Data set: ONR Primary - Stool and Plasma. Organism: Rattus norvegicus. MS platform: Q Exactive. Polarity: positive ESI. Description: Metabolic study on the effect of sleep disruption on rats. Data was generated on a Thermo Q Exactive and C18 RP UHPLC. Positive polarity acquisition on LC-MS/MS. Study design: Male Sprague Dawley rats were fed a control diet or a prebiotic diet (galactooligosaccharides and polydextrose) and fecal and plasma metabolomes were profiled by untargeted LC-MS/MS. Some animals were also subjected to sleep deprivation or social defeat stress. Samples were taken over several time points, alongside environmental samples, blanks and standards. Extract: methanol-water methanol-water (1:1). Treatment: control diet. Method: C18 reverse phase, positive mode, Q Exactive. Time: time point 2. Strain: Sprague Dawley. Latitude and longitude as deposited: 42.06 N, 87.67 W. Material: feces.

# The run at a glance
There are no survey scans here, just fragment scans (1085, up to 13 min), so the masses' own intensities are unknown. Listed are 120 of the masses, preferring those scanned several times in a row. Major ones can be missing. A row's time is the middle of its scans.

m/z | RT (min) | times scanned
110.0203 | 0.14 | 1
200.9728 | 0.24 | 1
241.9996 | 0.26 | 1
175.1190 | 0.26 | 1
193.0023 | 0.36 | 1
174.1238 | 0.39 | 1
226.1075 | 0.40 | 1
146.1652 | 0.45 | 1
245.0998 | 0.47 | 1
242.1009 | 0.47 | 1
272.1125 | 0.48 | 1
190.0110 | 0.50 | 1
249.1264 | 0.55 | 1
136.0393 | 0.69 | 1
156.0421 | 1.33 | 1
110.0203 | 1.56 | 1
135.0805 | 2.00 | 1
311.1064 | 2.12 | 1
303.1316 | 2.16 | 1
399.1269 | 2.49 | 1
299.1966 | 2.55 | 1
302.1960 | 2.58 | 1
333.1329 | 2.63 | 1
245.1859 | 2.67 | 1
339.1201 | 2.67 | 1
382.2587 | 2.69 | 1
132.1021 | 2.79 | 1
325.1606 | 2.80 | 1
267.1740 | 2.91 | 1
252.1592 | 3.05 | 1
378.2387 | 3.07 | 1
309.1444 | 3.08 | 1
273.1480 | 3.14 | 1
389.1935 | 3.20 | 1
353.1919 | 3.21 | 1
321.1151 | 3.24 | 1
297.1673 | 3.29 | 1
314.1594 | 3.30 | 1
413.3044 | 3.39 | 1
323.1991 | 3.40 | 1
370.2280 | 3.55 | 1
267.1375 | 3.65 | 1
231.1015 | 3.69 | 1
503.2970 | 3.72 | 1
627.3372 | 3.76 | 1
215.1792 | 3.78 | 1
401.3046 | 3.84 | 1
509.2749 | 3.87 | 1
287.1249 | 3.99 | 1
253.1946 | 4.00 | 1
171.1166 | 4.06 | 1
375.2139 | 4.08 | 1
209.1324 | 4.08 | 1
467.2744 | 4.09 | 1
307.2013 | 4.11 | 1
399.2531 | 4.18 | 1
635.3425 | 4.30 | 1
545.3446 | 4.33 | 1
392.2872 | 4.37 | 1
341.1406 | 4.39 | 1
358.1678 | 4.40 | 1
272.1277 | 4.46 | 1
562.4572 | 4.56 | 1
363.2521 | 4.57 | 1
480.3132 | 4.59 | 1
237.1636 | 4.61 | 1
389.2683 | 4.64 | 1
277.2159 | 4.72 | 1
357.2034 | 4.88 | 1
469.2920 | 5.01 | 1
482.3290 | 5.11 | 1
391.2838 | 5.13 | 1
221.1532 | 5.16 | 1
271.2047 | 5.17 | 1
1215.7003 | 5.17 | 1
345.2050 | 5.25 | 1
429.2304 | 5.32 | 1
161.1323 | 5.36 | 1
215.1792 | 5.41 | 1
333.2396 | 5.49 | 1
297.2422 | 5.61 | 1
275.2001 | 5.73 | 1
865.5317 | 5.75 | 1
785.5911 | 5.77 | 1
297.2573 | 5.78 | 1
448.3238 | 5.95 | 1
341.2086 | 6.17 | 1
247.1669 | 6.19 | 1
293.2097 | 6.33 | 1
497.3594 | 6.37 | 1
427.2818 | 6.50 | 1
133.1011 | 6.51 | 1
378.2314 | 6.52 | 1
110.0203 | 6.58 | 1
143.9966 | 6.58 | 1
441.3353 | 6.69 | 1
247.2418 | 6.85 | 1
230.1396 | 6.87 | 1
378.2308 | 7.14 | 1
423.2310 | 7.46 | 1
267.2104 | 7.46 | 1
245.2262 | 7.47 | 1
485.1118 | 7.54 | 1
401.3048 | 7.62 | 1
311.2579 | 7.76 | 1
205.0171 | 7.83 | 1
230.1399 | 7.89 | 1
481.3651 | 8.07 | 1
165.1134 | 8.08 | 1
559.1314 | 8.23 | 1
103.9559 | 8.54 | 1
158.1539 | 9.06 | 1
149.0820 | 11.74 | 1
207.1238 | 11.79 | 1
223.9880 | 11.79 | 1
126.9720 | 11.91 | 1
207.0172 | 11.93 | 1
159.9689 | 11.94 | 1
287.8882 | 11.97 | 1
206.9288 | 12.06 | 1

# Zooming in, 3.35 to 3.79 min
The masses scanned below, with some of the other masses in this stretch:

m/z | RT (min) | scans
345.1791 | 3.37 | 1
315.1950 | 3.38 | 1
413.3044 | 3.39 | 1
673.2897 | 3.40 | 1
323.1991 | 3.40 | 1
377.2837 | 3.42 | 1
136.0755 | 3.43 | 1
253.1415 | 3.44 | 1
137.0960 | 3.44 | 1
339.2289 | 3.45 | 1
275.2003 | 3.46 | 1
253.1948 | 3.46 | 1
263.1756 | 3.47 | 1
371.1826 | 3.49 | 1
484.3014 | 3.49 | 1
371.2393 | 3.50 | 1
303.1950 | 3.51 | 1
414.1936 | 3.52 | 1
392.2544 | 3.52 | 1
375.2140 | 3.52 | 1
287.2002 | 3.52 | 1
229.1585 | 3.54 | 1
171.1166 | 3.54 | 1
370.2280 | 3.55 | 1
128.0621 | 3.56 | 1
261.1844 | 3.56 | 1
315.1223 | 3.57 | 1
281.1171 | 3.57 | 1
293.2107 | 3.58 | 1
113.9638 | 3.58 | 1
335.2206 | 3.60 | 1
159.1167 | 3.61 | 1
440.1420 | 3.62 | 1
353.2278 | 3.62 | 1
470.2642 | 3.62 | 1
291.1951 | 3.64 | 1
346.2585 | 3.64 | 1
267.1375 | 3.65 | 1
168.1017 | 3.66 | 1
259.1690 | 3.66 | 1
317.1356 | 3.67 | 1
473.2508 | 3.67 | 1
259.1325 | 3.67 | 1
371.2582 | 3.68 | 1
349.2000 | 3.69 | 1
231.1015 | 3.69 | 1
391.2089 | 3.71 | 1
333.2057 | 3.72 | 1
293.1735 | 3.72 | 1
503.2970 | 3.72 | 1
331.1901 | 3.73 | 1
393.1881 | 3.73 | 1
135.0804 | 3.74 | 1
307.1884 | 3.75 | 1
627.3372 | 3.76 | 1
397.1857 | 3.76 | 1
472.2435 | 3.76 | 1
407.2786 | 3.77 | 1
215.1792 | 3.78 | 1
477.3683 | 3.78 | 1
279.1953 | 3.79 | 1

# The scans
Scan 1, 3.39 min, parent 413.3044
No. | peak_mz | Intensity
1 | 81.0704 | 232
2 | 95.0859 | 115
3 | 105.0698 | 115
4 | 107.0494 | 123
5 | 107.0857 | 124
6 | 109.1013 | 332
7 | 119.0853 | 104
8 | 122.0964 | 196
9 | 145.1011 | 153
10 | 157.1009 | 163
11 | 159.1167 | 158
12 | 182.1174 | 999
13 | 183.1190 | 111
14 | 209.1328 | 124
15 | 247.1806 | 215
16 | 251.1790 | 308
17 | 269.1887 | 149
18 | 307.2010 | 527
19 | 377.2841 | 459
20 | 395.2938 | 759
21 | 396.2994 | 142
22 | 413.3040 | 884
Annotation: Fragment formulas: 395.2938 C27H39O2+, 377.2841 C27H37O+, 109.1013 C8H13+. Ion C27H41O3+, likely [M+H-2H2O]+ of C27H44O5; structure open. (p = 0.74) Class: Steroids and steroid derivatives.

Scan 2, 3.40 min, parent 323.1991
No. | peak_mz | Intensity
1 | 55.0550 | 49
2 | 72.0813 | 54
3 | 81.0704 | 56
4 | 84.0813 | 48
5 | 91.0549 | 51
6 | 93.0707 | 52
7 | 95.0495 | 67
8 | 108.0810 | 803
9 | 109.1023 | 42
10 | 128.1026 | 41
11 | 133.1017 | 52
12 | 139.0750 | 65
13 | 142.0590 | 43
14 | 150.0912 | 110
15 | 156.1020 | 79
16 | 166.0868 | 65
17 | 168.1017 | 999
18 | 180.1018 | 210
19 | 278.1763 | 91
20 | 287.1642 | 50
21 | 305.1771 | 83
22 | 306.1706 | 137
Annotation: By mass alone: 133.1017 C10H13+, 108.0810 C7H10N+, 95.0495 C6H7O+, 81.0704 C6H9+, 72.0813 C4H10N+.

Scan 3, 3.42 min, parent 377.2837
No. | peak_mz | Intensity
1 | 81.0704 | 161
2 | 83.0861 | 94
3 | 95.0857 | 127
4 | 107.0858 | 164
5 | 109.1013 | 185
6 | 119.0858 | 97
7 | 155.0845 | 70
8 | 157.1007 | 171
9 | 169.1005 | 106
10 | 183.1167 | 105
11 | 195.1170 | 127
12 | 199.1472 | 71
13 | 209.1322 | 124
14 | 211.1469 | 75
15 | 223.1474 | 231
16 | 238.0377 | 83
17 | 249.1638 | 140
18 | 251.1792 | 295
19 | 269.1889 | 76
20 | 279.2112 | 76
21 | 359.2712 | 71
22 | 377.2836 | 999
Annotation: By mass alone: 119.0858 C9H11+, 109.1013 C8H13+, 107.0858 C8H11+, 95.0857 C7H11+, 81.0704 C6H9+.

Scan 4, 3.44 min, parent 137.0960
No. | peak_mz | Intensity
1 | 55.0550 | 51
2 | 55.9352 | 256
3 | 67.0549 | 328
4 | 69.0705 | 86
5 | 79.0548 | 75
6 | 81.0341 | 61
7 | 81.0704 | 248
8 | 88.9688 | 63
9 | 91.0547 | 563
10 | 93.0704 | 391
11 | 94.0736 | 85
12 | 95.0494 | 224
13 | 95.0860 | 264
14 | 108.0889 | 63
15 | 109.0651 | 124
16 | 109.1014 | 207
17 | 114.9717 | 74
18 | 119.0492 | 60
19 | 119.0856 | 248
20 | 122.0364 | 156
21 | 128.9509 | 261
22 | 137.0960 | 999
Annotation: Assigned ions: 93.0704 C7H9+, 91.0547 C7H7+, 67.0549 C5H7+. Ion C9H13O+, likely [M+H]+ of C9H12O; structure open. (p = 0.81)

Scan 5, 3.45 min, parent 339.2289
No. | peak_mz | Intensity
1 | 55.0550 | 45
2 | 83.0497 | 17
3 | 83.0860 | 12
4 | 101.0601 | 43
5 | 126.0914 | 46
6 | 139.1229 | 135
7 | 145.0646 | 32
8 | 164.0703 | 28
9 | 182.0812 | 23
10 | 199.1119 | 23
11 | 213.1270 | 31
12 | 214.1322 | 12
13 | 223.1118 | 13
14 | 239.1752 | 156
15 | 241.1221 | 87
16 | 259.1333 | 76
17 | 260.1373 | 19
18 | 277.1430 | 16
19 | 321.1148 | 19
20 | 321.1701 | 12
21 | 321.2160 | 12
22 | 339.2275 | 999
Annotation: By mass alone: 139.1229 C8H15N2+, 126.0914 C7H12NO+, 101.0601 C5H9O2+, 83.0860 C6H11+, 83.0497 C5H7O+.

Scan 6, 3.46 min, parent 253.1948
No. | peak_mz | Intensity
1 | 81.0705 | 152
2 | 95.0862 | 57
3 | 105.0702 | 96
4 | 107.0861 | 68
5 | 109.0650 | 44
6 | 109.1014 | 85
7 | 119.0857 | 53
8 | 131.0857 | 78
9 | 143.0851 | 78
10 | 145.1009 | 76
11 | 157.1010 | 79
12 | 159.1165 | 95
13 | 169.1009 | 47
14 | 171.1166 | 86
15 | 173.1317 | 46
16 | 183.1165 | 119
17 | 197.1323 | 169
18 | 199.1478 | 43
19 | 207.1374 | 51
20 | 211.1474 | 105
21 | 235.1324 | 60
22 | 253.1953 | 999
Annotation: Fragments: 211.1474 C16H19+, 197.1323 C15H17+, 183.1165 C14H15+, 159.1165 C12H15+, 105.0702 C8H9+, 81.0705 C6H9+. Ion C19H25+, likely [M+H-2H2O]+ of C19H28O2; structure open. (p = 0.80).
Possible structures (probability):
  Dehydroepiandrosterone, CC12CCC3C(CC=C4CC(O)CCC43C)C1CCC2=O as [M+H-2H2O]+, p=0.20
  C#CC1C(=C(C)C)CCC2CC(C(=C)C)CC(=O)C21C as [M+H-H2O]+, p=0.04
  C=CC1(C)CCC2C(=CCC3C(=C)C(=O)CCC32C)C1 as [M+H-H2O]+, p=0.04
  something else, p=0.72

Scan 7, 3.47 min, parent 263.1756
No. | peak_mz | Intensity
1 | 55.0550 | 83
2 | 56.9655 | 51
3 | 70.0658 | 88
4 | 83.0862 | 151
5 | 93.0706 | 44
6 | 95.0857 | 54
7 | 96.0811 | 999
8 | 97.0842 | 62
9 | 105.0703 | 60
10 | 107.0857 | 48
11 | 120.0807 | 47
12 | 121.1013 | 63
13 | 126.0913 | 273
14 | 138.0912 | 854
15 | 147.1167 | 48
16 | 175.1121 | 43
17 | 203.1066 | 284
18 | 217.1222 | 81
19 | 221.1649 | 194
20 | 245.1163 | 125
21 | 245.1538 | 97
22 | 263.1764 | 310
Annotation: Assigned ions: 138.0912 C8H12NO+, 96.0811 C6H10N+. Ion formula probably C15H23N2O2+. (p = 0.58)

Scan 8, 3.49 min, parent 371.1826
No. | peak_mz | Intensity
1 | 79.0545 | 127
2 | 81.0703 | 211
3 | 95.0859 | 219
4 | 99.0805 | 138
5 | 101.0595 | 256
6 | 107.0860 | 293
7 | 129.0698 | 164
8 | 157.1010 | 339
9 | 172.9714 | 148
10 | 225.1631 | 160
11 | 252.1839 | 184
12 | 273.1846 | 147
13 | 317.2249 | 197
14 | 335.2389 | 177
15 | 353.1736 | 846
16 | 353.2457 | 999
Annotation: Ion formula probably C20H28NaO5+. (p = 0.74)

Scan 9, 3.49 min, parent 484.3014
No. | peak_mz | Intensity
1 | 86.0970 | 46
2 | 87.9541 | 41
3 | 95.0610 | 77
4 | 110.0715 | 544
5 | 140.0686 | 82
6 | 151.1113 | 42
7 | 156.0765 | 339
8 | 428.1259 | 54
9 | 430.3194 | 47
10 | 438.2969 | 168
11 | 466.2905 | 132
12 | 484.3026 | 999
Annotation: Fragment formulas: 466.2905 C24H40N3O6+, 438.2969 C23H40N3O5+, 156.0765 C6H10N3O2+, 110.0715 C5H8N3+. Ion C24H42N3O7+, likely [M+H]+ of C24H41N3O7; structure open. (p = 0.80). Class: Carboxylic acids and derivatives.
Possible structures for C24H41N3O7 [M+H]+ (probability):
  CC(CCCCCCCCCC(=O)NC(Cc1cnc[nH]1)C(=O)O)OC1OC(C)C(O)CC1O (in silico), p=0.11
  something else, p=0.89

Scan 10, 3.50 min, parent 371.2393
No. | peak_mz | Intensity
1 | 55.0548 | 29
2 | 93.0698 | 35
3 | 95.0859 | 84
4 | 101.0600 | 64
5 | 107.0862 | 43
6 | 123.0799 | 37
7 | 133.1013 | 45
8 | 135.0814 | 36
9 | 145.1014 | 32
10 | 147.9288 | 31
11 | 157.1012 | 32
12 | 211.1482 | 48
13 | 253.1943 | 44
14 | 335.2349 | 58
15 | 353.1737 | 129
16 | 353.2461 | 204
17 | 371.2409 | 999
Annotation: By mass alone: 133.1013 C10H13+, 107.0862 C8H11+, 101.0600 C5H9O2+, 95.0859 C7H11+, 93.0698 C7H9+.

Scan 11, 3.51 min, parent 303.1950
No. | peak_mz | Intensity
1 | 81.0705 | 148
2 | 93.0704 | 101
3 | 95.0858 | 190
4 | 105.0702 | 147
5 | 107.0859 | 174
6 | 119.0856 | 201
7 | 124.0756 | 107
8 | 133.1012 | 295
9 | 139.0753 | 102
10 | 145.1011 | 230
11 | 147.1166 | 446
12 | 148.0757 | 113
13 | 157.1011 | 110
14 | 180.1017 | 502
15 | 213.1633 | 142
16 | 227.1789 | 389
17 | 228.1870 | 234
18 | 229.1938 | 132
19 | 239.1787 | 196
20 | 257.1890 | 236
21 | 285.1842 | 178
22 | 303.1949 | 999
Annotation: Assigned ions: 227.1789 C17H23+, 147.1166 C11H15+, 133.1012 C10H13+. Composition C19H27O3+; not identified further. (p = 1.00)

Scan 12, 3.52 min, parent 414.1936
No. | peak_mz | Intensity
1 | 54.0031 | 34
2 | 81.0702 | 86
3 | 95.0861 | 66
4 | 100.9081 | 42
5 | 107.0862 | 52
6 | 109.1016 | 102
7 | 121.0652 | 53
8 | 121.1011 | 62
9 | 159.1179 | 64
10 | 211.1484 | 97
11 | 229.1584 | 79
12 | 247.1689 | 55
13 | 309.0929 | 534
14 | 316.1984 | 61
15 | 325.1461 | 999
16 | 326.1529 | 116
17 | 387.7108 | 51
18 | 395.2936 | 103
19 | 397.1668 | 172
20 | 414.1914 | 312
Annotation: Formula candidates: C23H29ClN3O2+ 0.59. The first would be C23H28ClN3O2 as [M+H]+. Assuming C23H29ClN3O2+: fragment formulas: 397.1668 C23H26ClN2O2+, 325.1461 C20H22ClN2+, 109.1016 C8H13+. Losses from the precursor: NH3 to 397.1668.

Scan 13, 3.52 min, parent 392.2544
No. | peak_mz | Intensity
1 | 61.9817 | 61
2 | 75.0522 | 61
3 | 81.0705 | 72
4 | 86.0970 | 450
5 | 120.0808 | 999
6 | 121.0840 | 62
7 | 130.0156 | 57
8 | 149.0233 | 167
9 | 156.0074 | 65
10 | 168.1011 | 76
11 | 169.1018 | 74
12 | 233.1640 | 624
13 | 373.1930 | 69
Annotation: Ion C21H34N3O4+, likely [M+H]+ of C21H33N3O4; structure open. This scan alone may not settle the call. (p = 0.90).
Possible structures for C21H33N3O4 [M+H]+ (probability):
  Ile-Phe-Ile, CCC(C)C(N)C(=O)NC(Cc1ccccc1)C(=O)NC(C(=O)O)C(C)CC, p=0.08
  Leu-Phe-Ile, CCC(C)C(NC(=O)C(Cc1ccccc1)NC(=O)C(N)CC(C)C)C(=O)O, p=0.06
  Leu-Phe-Leu, CC(C)CC(N)C(=O)NC(Cc1ccccc1)C(=O)NC(CC(C)C)C(=O)O, p=0.05
  Ile-Phe-Leu, CCC(C)C(N)C(=O)NC(Cc1ccccc1)C(=O)NC(CC(C)C)C(=O)O, p=0.03
  something else, p=0.78

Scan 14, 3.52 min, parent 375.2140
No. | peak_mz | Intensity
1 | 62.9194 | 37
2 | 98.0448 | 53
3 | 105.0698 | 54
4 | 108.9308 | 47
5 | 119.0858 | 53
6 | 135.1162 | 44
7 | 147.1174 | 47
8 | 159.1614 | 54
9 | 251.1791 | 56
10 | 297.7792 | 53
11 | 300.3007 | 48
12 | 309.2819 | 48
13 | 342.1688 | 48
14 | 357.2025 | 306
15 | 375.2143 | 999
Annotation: Assigned product ions: 251.1791 C19H23+, 105.0698 C8H9+. Ion C20H32NaO5+, likely [M+Na]+ of C20H32O5; structure open.

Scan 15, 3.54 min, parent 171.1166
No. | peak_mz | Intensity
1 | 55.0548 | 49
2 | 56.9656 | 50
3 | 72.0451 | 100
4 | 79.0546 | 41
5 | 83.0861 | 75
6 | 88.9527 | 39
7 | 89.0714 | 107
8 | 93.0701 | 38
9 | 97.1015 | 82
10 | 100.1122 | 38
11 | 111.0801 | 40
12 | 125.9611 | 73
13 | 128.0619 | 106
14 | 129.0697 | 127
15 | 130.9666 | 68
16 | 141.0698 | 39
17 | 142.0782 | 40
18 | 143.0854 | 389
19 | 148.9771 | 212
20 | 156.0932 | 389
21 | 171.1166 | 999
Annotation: Composition C13H15+; not identified further. This scan alone may not settle the call. (p = 0.93)

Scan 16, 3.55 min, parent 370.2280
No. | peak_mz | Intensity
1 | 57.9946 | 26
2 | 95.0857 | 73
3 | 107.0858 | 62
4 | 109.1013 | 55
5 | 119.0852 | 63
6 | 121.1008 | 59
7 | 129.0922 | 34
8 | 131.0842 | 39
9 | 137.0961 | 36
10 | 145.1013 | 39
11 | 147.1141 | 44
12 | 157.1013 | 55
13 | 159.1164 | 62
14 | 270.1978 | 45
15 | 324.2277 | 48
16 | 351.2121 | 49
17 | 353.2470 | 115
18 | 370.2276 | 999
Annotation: By mass alone: 121.1008 C9H13+, 119.0852 C9H11+, 109.1013 C8H13+, 107.0858 C8H11+, 95.0857 C7H11+.

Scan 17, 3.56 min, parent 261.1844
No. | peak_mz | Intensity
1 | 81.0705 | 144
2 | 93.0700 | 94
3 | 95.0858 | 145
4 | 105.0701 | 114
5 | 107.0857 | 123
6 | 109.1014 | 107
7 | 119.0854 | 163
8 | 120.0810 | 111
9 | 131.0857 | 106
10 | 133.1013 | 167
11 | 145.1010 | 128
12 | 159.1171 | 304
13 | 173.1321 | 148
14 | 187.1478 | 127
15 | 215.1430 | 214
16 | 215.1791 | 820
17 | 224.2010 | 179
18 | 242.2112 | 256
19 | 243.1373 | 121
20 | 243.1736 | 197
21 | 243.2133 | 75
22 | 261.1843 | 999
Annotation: Losses from the precursor: H2O to 243.1736, CH2O2 to 215.1791, C2H6O to 215.1430. By mass alone: 173.1321 C13H17+, 159.1171 C12H15+, 133.1013 C10H13+, 119.0854 C9H11+, 95.0858 C7H11+.

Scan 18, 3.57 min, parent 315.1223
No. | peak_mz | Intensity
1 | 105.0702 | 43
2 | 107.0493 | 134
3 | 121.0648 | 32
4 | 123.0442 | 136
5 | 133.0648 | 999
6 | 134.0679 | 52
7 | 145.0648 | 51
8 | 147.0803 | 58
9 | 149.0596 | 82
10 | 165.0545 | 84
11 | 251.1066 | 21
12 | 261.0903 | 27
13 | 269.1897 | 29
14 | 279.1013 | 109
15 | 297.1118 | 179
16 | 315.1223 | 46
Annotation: Fragment formulas: 297.1118 C18H17O4+, 133.0648 C9H9O+. Ion C18H19O5+, likely [M+H]+ of C18H18O5; structure open. (p = 0.99). Class: Furanoid lignans.
Possible structures for C18H18O5 [M+H]+ (probability):
  5-Hydroxyenterolactone, O=C1OCC(Cc2cccc(O)c2)C1Cc1cc(O)cc(O)c1, p=0.26
  4'-Hydroxyenterolactone, O=C1OCC(Cc2ccc(O)c(O)c2)C1Cc1cccc(O)c1, p=0.10
  4-Hydroxyenterolactone, O=C1OCC(Cc2cccc(O)c2)C1Cc1ccc(O)c(O)c1, p=0.08
  6'-Hydroxyenterolactone, O=C1OCC(Cc2cc(O)ccc2O)C1Cc1cccc(O)c1, p=0.04
  6-Hydroxyenterolactone, O=C1OCC(Cc2cccc(O)c2)C1Cc1cc(O)ccc1O, p=0.04
  something else, p=0.48

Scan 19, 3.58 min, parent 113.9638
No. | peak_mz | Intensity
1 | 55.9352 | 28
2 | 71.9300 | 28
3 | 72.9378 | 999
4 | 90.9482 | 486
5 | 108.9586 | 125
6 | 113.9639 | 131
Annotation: Reads as iron adduct ion (FeC2H4NO+). (p = 0.97)

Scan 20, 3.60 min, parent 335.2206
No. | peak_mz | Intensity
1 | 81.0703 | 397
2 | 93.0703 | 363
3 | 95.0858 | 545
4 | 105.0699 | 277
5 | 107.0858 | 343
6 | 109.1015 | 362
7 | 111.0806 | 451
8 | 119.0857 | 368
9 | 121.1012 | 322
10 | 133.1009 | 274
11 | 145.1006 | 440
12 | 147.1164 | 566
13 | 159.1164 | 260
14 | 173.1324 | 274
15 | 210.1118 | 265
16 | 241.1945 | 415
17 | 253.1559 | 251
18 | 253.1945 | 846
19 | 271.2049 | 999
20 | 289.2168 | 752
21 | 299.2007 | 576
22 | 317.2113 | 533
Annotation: Peaks explained: 317.2113 C20H29O3+, 299.2007 C20H27O2+, 289.2168 C19H29O2+, 253.1945 C19H25+, 147.1164 C11H15+, 95.0858 C7H11+. Composition C20H31O4+; not identified further. (p = 1.00).
Possible structures for C20H30O4 [M+H]+ (probability):
  C=CC1(C)CC(O)C2(CCC3C(C)(C(=O)O)CCCC3(C)C2=O)C1, p=0.10
  something else, p=0.90

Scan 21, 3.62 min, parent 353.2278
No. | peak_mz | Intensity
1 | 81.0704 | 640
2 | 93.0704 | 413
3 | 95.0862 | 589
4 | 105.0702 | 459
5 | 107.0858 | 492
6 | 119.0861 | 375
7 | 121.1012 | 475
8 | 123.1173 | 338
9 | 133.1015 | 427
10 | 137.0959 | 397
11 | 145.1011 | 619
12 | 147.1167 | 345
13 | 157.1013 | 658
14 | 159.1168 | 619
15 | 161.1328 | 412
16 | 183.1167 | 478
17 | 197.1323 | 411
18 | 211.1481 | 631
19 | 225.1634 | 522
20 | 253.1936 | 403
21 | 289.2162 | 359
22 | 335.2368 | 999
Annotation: By mass alone: 159.1168 C12H15+, 157.1013 C12H13+, 145.1011 C11H13+, 107.0858 C8H11+, 81.0704 C6H9+.

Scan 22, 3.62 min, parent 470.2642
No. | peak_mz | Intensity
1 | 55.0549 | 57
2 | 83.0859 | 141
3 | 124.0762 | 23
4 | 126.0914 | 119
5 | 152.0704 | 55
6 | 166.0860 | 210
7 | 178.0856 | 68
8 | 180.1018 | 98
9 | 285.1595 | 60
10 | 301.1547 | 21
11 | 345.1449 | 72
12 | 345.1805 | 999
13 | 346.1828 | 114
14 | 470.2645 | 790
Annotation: Ion formula probably C26H36N3O5+. Possibly formed in the source. (p = 0.80)

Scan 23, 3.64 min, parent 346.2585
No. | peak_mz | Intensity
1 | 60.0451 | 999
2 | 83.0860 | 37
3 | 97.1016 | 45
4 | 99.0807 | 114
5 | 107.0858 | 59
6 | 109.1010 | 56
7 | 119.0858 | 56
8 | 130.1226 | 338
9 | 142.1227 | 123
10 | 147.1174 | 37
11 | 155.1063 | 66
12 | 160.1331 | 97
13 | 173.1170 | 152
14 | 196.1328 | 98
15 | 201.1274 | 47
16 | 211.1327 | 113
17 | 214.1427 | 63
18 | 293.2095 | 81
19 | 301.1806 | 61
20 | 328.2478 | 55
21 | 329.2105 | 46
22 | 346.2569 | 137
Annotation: Ion formula probably C18H36NO5+. The call may need more than this one scan. (p = 0.60)

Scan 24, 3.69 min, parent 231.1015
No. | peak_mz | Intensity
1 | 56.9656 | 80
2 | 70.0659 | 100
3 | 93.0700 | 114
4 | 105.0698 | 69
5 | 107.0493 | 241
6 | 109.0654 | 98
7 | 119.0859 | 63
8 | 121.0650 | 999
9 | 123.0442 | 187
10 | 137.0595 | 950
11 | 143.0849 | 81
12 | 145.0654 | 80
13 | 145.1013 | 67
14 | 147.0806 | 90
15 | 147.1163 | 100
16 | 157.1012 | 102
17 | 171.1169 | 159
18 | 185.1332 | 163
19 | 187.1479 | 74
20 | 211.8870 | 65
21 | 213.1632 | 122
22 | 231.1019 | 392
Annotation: Assigned product ions: 157.1012 C12H13+, 137.0595 C8H9O2+, 123.0442 C7H7O2+, 121.0650 C8H9O+, 107.0493 C7H7O+, 93.0700 C7H9+. [M+H]+ of C14H14O3, probably Dihydroresveratrol, Oc1ccc(CCc2cc(O)cc(O)c2)cc1. (p = 0.89). Class: Stilbenes.
Possible structures for C14H14O3 [M+H]+ (probability):
  Dihydroresveratrol, Oc1ccc(CCc2cc(O)cc(O)c2)cc1, p=0.89
  something else, p=0.11

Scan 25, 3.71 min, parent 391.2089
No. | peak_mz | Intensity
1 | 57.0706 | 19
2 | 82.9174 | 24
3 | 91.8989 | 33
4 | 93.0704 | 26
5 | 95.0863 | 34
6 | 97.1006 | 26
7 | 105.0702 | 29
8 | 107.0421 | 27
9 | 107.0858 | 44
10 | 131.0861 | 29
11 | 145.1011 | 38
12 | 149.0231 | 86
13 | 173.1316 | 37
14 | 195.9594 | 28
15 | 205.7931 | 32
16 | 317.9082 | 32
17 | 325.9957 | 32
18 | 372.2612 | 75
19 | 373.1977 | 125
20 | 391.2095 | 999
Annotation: Fragment formulas: 373.1977 C20H30NaO5+, 149.0231 C8H5O3+. Ion C20H32NaO6+, likely [M+Na]+ of C20H32O6; structure open. (p = 0.79)

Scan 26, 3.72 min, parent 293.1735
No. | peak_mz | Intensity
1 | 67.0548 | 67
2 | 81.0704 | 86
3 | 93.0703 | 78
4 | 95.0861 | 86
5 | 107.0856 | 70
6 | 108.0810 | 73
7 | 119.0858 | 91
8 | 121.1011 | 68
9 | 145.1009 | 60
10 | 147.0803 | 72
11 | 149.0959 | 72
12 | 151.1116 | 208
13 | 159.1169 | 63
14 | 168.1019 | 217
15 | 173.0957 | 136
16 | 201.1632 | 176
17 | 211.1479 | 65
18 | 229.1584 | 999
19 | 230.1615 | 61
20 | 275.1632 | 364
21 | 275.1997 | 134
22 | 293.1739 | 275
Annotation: Assigned product ions: 229.1584 C16H21O+, 201.1632 C15H21+, 151.1116 C10H15O+. Ion formula probably C17H25O4+. (p = 0.80)

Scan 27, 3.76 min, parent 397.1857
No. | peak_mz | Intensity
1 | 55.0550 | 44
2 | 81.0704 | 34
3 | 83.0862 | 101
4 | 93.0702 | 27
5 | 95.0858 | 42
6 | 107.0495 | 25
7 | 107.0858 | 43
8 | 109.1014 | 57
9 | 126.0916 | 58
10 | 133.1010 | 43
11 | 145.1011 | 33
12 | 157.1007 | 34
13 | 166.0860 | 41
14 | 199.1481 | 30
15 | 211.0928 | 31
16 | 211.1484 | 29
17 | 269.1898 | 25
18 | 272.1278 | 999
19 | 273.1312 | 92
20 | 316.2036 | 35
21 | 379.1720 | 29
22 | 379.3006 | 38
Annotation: By mass alone: 126.0916 C7H12NO+, 109.1014 C8H13+, 83.0862 C6H11+.

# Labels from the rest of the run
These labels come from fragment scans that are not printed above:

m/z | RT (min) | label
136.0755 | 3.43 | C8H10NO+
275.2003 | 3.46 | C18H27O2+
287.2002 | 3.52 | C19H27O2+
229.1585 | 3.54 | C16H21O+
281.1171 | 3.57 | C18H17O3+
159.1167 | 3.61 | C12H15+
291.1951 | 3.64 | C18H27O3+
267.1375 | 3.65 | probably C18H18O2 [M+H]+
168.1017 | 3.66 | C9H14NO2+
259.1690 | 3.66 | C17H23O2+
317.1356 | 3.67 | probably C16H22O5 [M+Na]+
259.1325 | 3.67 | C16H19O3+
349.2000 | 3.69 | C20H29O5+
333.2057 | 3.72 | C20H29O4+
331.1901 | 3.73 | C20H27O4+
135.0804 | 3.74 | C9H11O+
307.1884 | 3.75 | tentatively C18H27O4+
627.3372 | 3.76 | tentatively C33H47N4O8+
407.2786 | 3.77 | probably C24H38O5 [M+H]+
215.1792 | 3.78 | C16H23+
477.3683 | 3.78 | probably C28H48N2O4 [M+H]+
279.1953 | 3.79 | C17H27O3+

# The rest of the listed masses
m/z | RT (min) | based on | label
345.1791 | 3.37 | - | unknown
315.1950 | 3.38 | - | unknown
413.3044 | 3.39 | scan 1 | probably C27H44O5 [M+H-2H2O]+
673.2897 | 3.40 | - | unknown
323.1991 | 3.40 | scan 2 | unknown
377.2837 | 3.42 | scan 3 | unknown
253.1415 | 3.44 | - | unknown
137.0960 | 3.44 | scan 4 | probably C9H12O [M+H]+
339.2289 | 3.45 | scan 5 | unknown
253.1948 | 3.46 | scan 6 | probably C19H28O2 [M+H-2H2O]+
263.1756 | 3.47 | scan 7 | tentatively C15H23N2O2+
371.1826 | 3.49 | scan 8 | tentatively C20H28NaO5+
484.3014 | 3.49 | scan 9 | probably C24H41N3O7 [M+H]+
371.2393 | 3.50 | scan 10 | unknown
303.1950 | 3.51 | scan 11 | C19H27O3+
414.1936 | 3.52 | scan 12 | unknown
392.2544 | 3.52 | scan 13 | probably C21H33N3O4 [M+H]+
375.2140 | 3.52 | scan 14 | probably C20H32O5 [M+Na]+
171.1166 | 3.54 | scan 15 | probably C13H15+
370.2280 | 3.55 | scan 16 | unknown
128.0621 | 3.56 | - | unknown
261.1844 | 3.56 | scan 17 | unknown
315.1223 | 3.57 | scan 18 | probably C18H18O5 [M+H]+
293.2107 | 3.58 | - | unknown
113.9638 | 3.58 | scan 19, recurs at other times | probably an iron adduct ion (perhaps background, or a peak's tail)
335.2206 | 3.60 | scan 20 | C20H31O4+
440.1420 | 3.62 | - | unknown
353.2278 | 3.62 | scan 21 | unknown
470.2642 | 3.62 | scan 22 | tentatively C26H36N3O5+
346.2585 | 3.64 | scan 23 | tentatively C18H36NO5+
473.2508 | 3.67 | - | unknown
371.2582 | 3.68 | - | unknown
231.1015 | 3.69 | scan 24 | likely Dihydroresveratrol, C14H14O3 [M+H]+
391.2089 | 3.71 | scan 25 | probably C20H32O6 [M+Na]+
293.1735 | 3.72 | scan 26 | tentatively C17H25O4+
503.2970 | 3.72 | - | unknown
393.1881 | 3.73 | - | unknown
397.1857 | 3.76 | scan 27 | unknown
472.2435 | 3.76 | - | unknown